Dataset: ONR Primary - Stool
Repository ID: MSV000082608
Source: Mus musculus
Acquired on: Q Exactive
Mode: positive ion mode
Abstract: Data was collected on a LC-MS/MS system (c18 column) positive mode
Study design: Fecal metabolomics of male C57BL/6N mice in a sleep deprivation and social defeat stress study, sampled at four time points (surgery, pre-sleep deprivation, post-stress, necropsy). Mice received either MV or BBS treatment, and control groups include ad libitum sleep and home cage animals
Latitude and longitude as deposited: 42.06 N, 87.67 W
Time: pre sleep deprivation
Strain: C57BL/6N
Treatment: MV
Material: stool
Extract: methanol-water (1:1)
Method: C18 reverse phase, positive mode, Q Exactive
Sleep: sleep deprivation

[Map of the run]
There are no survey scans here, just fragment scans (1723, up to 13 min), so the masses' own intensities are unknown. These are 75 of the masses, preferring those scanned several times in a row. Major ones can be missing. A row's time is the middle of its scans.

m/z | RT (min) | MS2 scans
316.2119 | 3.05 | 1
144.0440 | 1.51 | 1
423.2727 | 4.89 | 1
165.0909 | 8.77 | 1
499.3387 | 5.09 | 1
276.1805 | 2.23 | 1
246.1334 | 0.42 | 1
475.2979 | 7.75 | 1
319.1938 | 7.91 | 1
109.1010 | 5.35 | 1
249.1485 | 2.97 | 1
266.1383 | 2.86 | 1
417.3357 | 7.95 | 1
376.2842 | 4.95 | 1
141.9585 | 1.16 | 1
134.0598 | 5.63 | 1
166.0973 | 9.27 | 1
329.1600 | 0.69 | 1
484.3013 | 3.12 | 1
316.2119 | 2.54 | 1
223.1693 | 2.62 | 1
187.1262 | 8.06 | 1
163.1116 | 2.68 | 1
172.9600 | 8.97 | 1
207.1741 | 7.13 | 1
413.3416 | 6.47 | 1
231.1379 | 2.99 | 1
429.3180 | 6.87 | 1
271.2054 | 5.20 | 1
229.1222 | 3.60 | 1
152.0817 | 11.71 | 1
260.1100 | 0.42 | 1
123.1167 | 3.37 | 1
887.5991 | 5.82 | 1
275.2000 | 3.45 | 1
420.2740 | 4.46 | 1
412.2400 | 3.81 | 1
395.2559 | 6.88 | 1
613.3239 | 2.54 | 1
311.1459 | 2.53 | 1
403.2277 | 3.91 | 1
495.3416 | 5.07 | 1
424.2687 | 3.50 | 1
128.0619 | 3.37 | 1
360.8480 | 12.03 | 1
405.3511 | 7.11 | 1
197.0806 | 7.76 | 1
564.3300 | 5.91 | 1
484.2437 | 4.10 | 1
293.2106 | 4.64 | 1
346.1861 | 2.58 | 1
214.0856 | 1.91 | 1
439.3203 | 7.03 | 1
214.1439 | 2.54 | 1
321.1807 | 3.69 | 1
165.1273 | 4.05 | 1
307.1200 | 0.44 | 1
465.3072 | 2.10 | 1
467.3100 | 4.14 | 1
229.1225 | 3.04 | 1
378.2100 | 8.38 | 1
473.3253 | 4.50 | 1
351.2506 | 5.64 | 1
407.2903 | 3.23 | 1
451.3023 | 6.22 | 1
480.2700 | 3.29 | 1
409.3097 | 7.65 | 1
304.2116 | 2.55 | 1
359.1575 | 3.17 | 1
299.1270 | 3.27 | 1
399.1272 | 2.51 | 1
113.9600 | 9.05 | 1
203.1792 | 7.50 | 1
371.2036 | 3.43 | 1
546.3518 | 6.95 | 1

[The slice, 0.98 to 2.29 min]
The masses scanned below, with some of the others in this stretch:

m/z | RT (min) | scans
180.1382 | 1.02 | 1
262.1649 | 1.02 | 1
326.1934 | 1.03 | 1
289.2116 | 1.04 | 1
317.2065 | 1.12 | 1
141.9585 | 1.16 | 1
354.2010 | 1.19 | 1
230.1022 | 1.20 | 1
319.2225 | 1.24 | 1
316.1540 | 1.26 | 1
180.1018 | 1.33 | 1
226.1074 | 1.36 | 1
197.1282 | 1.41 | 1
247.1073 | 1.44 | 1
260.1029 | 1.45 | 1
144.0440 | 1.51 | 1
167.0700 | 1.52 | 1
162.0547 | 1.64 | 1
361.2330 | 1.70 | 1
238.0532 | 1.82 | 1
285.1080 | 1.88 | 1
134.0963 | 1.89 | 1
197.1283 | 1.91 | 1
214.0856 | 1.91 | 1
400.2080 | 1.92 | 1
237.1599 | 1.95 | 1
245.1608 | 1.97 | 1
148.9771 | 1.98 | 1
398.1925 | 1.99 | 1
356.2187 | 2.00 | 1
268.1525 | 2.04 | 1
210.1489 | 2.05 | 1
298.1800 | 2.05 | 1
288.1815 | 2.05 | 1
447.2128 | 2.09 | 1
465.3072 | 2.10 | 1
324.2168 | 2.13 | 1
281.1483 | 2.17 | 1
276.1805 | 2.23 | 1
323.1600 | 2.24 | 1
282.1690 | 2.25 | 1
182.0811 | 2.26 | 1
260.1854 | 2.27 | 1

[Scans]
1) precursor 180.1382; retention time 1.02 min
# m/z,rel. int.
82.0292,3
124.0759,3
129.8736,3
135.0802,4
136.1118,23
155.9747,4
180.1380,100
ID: Fragment formulas: 136.1118 C9H14N+, 135.0802 C9H11O+, 82.0292 C4H4NO+. Ion formula C11H18NO+; adduct and structure open. Confidence 0.99.

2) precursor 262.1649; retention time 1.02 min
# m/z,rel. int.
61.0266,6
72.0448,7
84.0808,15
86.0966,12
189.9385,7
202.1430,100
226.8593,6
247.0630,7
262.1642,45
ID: Fragments: 202.1430 C10H20NO3+, 86.0966 C5H12N+, 84.0808 C5H10N+. Ion formula C12H24NO5+; adduct and structure open. Confidence 0.93.

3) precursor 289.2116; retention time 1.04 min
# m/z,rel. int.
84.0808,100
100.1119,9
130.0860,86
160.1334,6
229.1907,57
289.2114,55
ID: Assigned ions: 229.1907 C12H25N2O2+, 160.1334 C8H18NO2+, 130.0860 C6H12NO2+, 100.1119 C6H14N+, 84.0808 C5H10N+. C14H29N2O4+; most likely C14H28N2O4 as [M+H]+. No structure assigned. Confidence 0.96. Class: Carboxylic acids and derivatives.

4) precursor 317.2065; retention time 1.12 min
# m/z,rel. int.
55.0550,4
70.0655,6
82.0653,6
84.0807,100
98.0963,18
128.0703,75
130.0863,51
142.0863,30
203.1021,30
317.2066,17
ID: Assigned ions: 128.0703 C6H10NO2+, 84.0807 C5H10N+. C15H29N2O5+; most likely C15H28N2O5 as [M+H]+. No structure assigned. Confidence 0.88. Class: Carboxylic acids and derivatives.

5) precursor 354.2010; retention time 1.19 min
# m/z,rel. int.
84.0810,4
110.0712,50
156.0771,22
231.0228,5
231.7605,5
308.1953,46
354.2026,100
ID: Fragment formulas: 156.0771 C6H10N3O2+, 110.0712 C5H8N3+. C17H28N3O5+; most likely C17H27N3O5 as [M+H]+. No structure assigned. Confidence 0.91.
Candidates for C17H27N3O5 [M+H]+, with the chance of each: O=C(O)CCCCCCCCCC(=O)NC(Cc1cnc[nH]1)C(=O)O (in silico), p=19%; other, p=81%

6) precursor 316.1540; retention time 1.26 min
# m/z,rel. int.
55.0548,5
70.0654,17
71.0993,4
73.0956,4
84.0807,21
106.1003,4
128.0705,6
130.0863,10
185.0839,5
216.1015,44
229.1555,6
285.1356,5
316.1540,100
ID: Fragments: 216.1015 C13H14NO2+, 130.0863 C6H12NO2+, 128.0705 C6H10NO2+, 84.0807 C5H10N+, 70.0654 C4H8N+, 55.0548 C4H7+. Ion formula C18H22NO4+; adduct and structure open. Confidence 0.95.

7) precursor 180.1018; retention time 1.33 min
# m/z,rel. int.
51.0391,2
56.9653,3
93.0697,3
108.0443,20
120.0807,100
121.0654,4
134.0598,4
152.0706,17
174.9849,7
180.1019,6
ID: Peaks explained: 120.0807 C8H10N+, 108.0443 C6H6NO+. C10H14NO2+; most likely C10H13NO2 as [M+H]+. No structure assigned. Confidence 0.95.
Candidates for C10H13NO2 [M+H]+, with the chance of each: N-[4-(2-hydroxyethyl)phenyl]acetamide, CC(=O)Nc1ccc(CCO)cc1, p=6%; Methyl l-phenylalaninate, COC(=O)C(N)Cc1ccccc1, p=4%; other, p=90%

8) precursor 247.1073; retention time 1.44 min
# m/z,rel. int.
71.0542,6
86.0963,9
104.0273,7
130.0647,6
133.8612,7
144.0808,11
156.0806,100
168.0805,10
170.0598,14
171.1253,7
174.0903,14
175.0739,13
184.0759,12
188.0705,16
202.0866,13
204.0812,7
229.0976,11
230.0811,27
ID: Fragment formulas: 230.0811 C13H12NO3+, 188.0705 C11H10NO2+, 156.0806 C11H10N+. C13H15N2O3+; most likely C13H14N2O3 as [M+H]+. No structure assigned. Confidence 0.97.
Candidates for C13H14N2O3 [M+H]+, with the chance of each: O=C(O)C1Cc2c([nH]c3ccccc23)C(CO)N1, p=36%; N-Acetyltryptophan, CC(=O)NC(Cc1c[nH]c2ccccc12)C(=O)O, p=4%; other, p=60%

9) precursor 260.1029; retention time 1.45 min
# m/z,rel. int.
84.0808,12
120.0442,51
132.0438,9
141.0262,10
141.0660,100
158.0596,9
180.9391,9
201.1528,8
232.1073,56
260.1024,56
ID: Peaks explained: 232.1073 C12H14N3O2+, 141.0660 C6H9N2O2+. Tentative composition C13H14N3O3+. Confidence 0.60.

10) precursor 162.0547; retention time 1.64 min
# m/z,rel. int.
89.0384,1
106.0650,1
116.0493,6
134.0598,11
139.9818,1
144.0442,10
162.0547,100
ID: Fragments: 144.0442 C9H6NO+, 134.0598 C8H8NO+, 116.0493 C8H6N+, 89.0384 C7H5+. C9H8NO2+; most likely C9H7NO2 as [M+H]+. No structure assigned. Confidence 0.96. Class: Quinolines and derivatives.
Candidates for C9H7NO2 [M+H]+, with the chance of each: Quinoline-4,8-diol, Oc1ccnc2c(O)cccc12, p=6%; quinoline-2,6-diol, Oc1ccc2nc(O)ccc2c1, p=5%; 1,5-isoquinolinediol, O=c1[nH]ccc2c(O)cccc12, p=4%; 4,6-Dihydroxyquinoline, O=c1cc[nH]c2ccc(O)cc12, p=4%; other, p=81%

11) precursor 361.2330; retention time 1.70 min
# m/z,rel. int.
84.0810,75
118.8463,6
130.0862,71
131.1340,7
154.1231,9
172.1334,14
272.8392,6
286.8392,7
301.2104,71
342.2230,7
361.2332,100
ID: Fragments: 172.1334 C9H18NO2+, 130.0862 C6H12NO2+, 84.0810 C5H10N+. C17H33N2O6+; most likely C17H32N2O6 as [M+H]+. No structure assigned. Confidence 0.93. Class: Carboxylic acids and derivatives.

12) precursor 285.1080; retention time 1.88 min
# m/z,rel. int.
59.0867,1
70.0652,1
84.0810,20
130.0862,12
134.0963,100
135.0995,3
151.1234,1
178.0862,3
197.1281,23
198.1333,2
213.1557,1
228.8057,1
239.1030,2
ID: Fragment formulas: 197.1281 C10H17N2O2+, 134.0963 C9H12N+, 84.0810 C5H10N+. Level 4: C12H16N2O6 | [M+H]+.

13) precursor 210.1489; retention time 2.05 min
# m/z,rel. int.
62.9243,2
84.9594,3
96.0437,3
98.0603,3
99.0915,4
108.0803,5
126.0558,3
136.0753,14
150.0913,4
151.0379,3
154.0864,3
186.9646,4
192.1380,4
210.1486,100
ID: Mass differences fit H2O to 192.1380, C4H8 to 154.0864. Assigned ions: 136.0753 C8H10NO+, 108.0803 C7H10N+. C12H20NO2+; most likely C12H19NO2 as [M+H]+. No structure assigned. Confidence 0.75.

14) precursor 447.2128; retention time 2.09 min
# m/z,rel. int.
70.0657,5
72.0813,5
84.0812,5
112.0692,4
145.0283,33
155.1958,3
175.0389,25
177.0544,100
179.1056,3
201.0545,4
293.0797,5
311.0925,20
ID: Low-mass fragments fit 70.0657 C4H8N+. No confident formula. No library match.

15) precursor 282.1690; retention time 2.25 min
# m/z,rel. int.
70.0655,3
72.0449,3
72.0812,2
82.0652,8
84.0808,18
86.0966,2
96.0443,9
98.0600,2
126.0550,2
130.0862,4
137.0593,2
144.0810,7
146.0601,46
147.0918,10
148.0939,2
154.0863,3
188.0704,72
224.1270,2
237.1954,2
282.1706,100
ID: Tentative composition C15H24NO4+. Another ion of the same compound would help confirm this.

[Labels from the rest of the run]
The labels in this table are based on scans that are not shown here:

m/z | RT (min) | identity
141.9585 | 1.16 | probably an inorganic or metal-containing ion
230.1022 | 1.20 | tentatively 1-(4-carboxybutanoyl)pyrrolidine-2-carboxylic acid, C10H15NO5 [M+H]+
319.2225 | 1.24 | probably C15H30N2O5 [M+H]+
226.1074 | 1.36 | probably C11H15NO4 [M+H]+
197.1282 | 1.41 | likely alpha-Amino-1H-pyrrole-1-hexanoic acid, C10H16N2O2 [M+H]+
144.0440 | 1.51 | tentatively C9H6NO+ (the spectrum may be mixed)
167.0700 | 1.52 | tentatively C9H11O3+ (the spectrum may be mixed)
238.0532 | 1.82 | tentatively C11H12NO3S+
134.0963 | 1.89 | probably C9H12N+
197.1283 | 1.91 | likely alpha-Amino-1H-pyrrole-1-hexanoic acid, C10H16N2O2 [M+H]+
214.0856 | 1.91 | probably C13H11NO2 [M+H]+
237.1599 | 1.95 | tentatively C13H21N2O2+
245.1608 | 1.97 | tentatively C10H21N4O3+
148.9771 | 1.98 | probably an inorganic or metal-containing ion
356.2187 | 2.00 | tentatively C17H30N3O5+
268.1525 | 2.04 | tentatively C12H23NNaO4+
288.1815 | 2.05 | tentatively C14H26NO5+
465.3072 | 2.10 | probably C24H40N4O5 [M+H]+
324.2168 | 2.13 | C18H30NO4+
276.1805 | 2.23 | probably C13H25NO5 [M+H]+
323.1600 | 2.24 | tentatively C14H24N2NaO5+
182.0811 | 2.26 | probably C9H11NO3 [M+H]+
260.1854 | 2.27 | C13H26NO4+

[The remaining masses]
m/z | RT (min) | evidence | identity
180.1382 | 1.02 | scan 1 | C11H18NO+
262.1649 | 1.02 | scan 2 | C12H24NO5+
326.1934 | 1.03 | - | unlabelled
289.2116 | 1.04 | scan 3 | probably C14H28N2O4 [M+H]+
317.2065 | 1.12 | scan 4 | probably C15H28N2O5 [M+H]+
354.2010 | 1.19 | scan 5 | probably C17H27N3O5 [M+H]+
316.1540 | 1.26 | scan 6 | C18H22NO4+
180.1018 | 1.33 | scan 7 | probably C10H13NO2 [M+H]+
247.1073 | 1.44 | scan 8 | probably C13H14N2O3 [M+H]+
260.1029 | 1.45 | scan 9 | tentatively C13H14N3O3+
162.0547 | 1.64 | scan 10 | probably C9H7NO2 [M+H]+
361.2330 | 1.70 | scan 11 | probably C17H32N2O6 [M+H]+
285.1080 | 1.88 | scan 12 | probably C12H16N2O6 [M+H]+
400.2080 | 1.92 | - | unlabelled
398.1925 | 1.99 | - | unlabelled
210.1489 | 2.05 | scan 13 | probably C12H19NO2 [M+H]+
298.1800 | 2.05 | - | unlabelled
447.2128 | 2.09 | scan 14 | unlabelled
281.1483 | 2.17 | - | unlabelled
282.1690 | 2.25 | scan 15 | tentatively C15H24NO4+